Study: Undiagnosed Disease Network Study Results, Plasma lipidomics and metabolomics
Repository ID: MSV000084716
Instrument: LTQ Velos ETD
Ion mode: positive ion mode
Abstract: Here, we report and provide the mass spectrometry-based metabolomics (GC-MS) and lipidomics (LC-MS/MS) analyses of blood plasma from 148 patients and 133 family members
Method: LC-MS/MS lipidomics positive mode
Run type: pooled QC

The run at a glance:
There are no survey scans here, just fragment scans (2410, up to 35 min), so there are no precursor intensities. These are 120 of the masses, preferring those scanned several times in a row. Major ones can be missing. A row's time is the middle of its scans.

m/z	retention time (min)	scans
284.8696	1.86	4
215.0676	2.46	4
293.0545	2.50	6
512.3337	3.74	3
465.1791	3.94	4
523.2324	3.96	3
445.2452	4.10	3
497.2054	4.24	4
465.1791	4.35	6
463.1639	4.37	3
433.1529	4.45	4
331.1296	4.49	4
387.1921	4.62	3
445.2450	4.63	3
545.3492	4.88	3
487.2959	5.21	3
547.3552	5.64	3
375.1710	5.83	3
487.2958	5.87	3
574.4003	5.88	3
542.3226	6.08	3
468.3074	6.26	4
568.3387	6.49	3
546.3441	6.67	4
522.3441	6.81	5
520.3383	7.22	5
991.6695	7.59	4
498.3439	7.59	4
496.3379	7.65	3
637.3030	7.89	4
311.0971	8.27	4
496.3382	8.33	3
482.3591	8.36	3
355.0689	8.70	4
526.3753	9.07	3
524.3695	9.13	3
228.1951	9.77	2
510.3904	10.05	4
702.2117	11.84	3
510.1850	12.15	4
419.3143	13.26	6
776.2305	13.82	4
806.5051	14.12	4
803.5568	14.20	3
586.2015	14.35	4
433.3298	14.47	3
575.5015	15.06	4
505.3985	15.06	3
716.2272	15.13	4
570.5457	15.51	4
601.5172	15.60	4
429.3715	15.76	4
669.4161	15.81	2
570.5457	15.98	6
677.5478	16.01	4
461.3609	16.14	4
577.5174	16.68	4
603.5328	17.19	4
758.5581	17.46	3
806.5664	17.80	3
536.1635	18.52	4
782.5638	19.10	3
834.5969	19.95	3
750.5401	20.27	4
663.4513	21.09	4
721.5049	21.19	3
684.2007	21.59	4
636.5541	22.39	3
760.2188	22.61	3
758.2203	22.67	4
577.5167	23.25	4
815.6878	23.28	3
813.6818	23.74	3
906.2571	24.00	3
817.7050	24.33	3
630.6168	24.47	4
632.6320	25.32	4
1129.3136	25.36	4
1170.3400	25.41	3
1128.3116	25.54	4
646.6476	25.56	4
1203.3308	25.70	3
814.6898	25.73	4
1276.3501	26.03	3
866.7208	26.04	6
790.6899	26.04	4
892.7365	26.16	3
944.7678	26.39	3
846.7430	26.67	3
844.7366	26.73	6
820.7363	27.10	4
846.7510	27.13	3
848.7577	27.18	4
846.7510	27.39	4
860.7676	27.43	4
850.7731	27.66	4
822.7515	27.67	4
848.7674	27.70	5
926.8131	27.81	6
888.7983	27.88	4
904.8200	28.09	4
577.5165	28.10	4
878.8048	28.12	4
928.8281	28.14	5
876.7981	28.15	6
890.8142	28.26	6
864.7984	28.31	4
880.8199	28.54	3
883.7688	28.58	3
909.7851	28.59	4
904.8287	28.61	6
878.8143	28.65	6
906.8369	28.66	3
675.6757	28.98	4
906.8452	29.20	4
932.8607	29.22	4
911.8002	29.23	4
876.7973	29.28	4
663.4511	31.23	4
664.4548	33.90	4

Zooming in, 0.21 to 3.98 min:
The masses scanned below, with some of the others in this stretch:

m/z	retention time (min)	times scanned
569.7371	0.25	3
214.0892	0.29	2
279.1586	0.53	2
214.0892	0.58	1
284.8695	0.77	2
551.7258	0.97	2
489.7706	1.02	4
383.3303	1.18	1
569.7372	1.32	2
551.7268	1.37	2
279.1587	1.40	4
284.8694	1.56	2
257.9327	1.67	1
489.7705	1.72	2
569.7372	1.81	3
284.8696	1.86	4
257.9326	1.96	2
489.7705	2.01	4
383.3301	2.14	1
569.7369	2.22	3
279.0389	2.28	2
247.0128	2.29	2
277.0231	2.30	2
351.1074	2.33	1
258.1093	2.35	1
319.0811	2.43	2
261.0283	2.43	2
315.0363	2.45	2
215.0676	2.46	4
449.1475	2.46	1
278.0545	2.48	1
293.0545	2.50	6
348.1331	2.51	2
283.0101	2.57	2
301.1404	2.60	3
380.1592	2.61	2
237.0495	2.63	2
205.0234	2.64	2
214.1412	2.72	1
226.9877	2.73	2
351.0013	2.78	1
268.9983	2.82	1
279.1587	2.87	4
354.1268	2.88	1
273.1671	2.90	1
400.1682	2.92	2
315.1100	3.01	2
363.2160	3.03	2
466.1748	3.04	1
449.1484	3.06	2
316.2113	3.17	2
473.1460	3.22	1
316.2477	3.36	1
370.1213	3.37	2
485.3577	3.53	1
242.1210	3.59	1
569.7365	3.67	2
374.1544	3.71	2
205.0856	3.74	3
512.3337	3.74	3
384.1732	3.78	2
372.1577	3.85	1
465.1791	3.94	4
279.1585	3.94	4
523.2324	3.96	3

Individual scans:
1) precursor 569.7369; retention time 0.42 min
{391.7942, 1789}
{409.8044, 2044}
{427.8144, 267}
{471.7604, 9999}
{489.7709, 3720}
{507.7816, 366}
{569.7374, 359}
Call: Likely inorganic or metal-containing ion.

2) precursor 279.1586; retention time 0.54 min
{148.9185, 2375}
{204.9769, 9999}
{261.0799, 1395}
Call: Ion formula probably C16H23O4+. This scan alone may not settle the call. Much of the strong signal is not assigned to this ion.

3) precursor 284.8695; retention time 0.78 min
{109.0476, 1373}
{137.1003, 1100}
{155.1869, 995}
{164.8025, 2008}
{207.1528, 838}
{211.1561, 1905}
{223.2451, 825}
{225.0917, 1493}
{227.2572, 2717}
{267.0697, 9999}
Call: Likely inorganic or metal-containing ion. This scan alone may not settle the call.

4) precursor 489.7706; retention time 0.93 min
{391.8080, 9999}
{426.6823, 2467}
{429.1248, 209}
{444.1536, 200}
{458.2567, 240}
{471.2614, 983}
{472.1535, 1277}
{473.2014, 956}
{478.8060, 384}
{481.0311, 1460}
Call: Likely inorganic or metal-containing ion. This scan alone may not settle the call.

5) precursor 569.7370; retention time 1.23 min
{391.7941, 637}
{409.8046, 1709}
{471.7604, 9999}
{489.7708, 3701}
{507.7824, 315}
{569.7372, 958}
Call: Likely inorganic or metal-containing ion.

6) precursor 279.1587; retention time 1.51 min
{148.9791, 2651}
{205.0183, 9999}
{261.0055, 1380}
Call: Ion formula probably C16H23O4+. This scan alone may not settle the call. Much of the strong signal is not assigned to this ion.

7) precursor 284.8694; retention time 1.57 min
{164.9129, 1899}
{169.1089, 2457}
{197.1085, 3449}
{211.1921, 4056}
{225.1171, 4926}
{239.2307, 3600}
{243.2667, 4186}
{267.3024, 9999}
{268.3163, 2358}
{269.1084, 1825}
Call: Likely inorganic or metal-containing ion. This scan alone may not settle the call.

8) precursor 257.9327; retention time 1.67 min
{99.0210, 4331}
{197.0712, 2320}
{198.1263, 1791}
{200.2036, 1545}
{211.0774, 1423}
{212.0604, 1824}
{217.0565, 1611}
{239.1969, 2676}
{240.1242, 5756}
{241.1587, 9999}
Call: Likely inorganic or metal-containing ion. This scan alone may not settle the call.

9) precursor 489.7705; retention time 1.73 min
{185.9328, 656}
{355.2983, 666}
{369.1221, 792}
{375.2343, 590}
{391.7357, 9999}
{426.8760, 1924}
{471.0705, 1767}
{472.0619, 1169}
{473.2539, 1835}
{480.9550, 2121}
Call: Likely inorganic or metal-containing ion. This scan alone may not settle the call.

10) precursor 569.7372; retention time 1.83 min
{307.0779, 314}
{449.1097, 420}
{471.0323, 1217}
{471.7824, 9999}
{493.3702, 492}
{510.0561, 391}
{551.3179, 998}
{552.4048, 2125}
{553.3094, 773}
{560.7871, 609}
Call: Likely inorganic or metal-containing ion. This scan alone may not settle the call.

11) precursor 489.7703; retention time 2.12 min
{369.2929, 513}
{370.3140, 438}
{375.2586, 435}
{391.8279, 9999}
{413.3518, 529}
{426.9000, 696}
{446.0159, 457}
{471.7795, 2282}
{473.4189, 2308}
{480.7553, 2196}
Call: Likely inorganic or metal-containing ion. This scan alone may not settle the call.

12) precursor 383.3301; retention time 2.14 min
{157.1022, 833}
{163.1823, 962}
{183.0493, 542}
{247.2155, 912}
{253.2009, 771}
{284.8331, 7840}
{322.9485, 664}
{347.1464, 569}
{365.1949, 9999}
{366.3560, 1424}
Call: Ion formula probably C27H43O+. This scan alone may not settle the call. Much of the strong signal is not assigned to this ion.

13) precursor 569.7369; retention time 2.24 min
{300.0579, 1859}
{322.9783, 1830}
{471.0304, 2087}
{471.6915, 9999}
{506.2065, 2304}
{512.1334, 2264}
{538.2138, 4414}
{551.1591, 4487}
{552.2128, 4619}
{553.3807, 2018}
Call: Likely inorganic or metal-containing ion. This scan alone may not settle the call.

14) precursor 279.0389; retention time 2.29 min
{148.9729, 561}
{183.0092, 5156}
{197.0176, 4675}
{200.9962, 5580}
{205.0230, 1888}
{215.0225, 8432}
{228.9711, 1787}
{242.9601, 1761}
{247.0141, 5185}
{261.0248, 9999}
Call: Ion formula probably C8H17KO6P+. This ion alone may not settle the call.

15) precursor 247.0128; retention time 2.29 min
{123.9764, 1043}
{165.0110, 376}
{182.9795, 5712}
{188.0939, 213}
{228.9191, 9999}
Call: Likely inorganic or metal-containing ion.

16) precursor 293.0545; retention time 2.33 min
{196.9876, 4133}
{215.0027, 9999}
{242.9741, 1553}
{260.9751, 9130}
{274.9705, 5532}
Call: Likely inorganic or metal-containing ion.

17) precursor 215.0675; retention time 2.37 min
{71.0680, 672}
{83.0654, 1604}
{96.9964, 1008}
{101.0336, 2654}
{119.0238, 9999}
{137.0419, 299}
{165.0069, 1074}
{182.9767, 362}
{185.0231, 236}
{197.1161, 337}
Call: No annotation.

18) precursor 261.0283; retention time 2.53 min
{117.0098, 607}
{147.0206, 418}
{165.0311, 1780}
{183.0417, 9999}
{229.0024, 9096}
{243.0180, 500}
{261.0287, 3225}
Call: Likely metal adduct ion.

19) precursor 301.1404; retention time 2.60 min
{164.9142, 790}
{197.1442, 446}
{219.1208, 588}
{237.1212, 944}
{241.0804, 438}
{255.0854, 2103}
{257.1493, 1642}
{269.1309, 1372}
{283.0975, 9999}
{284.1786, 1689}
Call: Ion formula probably C16H22NaO4+. This ion alone may not settle the call.

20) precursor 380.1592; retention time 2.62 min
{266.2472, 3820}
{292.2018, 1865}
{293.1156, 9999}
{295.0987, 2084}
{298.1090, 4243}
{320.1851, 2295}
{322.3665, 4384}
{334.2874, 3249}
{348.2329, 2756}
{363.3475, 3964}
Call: Ion formula probably C21H22N3O4+. Much of the strong signal is not assigned to this ion.

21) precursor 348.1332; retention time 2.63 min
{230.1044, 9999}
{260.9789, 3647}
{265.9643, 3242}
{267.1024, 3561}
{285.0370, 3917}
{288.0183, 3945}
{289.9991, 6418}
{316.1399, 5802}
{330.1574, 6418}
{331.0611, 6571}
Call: Ion formula probably C20H18N3O3+. Much of the strong signal is not assigned to this ion.

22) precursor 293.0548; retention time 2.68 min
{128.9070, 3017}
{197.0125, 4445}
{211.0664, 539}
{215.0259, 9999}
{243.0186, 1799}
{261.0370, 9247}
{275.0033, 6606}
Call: Likely inorganic or metal-containing ion. This scan alone may not settle the call.

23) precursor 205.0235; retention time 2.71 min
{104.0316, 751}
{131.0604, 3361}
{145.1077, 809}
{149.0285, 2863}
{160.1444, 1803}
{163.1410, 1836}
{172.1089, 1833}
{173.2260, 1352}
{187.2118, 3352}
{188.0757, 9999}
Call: No confident match or formula.

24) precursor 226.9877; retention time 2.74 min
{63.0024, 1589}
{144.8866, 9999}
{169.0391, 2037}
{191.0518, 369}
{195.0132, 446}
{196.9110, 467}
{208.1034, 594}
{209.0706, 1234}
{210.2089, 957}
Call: Likely inorganic or metal-containing ion. This scan alone may not settle the call.

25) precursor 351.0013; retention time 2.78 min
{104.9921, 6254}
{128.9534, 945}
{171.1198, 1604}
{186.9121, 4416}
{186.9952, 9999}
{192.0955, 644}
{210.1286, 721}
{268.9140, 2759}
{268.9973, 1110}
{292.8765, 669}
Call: Reads as salt cluster ion (C8H12O8Na5+). This scan alone may not settle the call.

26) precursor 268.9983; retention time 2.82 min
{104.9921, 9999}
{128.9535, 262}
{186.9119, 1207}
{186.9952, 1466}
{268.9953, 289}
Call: Reads as salt cluster ion (C6H9O6Na4+).

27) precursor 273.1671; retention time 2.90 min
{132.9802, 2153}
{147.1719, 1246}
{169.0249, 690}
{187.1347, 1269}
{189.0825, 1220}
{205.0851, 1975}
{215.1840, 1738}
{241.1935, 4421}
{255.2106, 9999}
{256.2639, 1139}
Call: No annotation.

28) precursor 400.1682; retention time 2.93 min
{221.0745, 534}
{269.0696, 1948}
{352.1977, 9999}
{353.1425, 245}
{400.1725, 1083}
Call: Ion formula probably C21H26N3O3S+. Much of the strong signal is not assigned to this ion.

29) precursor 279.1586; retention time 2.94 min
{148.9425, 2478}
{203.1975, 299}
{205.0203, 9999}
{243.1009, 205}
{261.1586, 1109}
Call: Ion formula probably C16H23O4+. This scan alone may not settle the call. Much of the strong signal is not assigned to this ion.

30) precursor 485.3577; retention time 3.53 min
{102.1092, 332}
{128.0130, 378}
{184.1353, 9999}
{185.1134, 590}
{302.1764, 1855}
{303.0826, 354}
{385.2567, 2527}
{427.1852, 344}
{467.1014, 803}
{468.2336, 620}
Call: Ion formula probably C26H49N2O6+. This scan alone may not settle the call. Much of the strong signal is not assigned to this ion.

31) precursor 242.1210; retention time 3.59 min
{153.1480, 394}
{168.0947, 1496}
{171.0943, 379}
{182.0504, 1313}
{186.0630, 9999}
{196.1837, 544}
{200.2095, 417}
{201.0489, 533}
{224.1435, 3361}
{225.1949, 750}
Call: Ion formula probably C12H20NO2S+. This scan alone may not settle the call. Much of the strong signal is not assigned to this ion.

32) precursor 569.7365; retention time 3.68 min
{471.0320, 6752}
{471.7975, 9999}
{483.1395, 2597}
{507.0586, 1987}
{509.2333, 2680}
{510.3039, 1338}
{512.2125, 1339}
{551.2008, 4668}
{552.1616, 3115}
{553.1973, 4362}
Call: Likely inorganic or metal-containing ion. This scan alone may not settle the call.

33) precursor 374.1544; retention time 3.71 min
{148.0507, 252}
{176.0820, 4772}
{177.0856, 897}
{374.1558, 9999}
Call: Likely Trazodone, O=c1n(CCCN2CCN(c3cccc(Cl)c3)CC2)nc2ccccn12 (C19H22ClN5O, [M+H]+). What was isolated is the M+2 isotope of that ion.

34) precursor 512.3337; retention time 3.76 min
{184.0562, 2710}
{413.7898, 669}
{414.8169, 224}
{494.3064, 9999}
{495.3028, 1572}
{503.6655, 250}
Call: Composition C24H51NO8P+; not identified further. This scan alone may not settle the call. Much of the strong signal is not assigned to this ion.

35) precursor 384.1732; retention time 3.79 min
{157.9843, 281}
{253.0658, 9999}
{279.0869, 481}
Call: Likely Quetiapine, OCCOCCN1CCN(C2=Nc3ccccc3Sc3ccccc32)CC1 (C21H25N3O2S, [M+H]+). This scan alone may not settle the call.
Structure candidates for C21H25N3O2S [M+H]+, most likely first: Quetiapine, OCCOCCN1CCN(C2=Nc3ccccc3Sc3ccccc32)CC1 86%; something else 14%
Fragment ions: 253.0658 C14H11N3S+•

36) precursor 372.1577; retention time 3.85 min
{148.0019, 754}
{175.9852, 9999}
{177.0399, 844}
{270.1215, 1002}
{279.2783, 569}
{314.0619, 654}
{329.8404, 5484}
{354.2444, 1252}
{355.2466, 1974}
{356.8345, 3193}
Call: Ion formula probably C19H23ClN5O+. This scan alone may not settle the call.

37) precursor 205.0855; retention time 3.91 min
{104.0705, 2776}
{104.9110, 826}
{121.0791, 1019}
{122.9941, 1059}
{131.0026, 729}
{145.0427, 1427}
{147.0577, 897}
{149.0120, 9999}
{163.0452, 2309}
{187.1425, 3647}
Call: Ion formula probably C12H13O3+. This scan alone may not settle the call. Much of the strong signal is not assigned to this ion.

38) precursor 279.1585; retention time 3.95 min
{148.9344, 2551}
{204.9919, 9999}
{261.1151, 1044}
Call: Composition C16H23O4+; not identified further. This scan alone may not settle the call. Much of the strong signal is not assigned to this ion.

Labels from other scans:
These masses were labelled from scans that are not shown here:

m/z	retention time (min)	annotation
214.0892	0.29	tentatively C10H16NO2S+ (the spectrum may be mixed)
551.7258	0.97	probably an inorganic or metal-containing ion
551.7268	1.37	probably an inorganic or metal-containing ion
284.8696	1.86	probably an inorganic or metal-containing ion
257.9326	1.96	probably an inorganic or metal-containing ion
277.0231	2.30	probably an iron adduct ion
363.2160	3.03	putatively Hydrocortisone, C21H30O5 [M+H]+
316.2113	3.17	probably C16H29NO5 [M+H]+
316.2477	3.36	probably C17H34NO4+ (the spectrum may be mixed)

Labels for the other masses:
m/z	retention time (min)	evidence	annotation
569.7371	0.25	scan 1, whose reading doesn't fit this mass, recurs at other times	unknown (perhaps background, or a peak's tail)
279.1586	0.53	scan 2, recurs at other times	tentatively C16H23O4+ (the spectrum may be mixed) (perhaps background, or a peak's tail)
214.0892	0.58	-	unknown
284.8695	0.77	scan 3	probably an inorganic or metal-containing ion
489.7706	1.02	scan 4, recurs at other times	probably an inorganic or metal-containing ion (perhaps background, or a peak's tail)
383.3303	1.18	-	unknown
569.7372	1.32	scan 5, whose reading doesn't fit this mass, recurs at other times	unknown (perhaps background, or a peak's tail)
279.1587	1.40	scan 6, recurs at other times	tentatively C16H23O4+ (the spectrum may be mixed) (perhaps background, or a peak's tail)
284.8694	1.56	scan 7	probably an inorganic or metal-containing ion
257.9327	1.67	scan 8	probably an inorganic or metal-containing ion
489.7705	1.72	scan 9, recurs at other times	probably an inorganic or metal-containing ion (perhaps background, or a peak's tail)
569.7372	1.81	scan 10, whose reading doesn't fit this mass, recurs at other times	unknown (perhaps background, or a peak's tail)
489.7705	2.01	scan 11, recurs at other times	probably an inorganic or metal-containing ion (perhaps background, or a peak's tail)
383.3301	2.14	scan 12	tentatively C27H43O+ (the spectrum may be mixed)
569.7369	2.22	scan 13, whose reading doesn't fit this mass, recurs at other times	unknown (perhaps background, or a peak's tail)
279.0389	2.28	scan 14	tentatively C8H17KO6P+
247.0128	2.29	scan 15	probably an inorganic or metal-containing ion
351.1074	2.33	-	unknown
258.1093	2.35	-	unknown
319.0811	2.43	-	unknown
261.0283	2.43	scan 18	probably a metal adduct ion
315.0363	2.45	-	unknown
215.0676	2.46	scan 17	unknown
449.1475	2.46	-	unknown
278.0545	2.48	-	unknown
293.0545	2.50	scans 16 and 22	probably an inorganic or metal-containing ion
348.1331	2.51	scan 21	tentatively C20H18N3O3+ (the spectrum may be mixed)
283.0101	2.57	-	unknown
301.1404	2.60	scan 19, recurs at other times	tentatively C16H22NaO4+ (perhaps background, or a peak's tail)
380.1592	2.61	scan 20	tentatively C21H22N3O4+ (the spectrum may be mixed)
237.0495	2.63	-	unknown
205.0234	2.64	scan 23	unknown
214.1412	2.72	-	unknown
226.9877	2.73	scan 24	probably an inorganic or metal-containing ion
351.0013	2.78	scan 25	probably a salt cluster ion
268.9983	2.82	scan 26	probably a salt cluster ion
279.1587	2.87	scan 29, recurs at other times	tentatively C16H23O4+ (the spectrum may be mixed) (perhaps background, or a peak's tail)
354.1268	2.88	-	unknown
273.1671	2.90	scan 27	unknown
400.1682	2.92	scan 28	tentatively C21H26N3O3S+ (the spectrum may be mixed)
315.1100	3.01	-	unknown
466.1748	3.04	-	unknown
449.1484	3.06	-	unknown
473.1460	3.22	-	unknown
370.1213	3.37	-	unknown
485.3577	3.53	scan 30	tentatively C26H49N2O6+ (the spectrum may be mixed)
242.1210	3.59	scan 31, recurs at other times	tentatively C12H20NO2S+ (the spectrum may be mixed) (perhaps background, or a peak's tail)
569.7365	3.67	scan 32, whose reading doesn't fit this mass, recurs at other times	unknown (perhaps background, or a peak's tail)
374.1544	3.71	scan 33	perhaps an isotope peak of C19H23ClN5O+
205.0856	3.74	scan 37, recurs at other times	tentatively C12H13O3+ (the spectrum may be mixed) (perhaps background, or a peak's tail)
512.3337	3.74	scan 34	probably C24H51NO8P+ (the spectrum may be mixed)
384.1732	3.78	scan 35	likely Quetiapine, C21H25N3O2S [M+H]+
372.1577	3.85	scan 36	tentatively C19H23ClN5O+
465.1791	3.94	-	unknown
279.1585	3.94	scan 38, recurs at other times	probably C16H23O4+ (the spectrum may be mixed) (perhaps background, or a peak's tail)
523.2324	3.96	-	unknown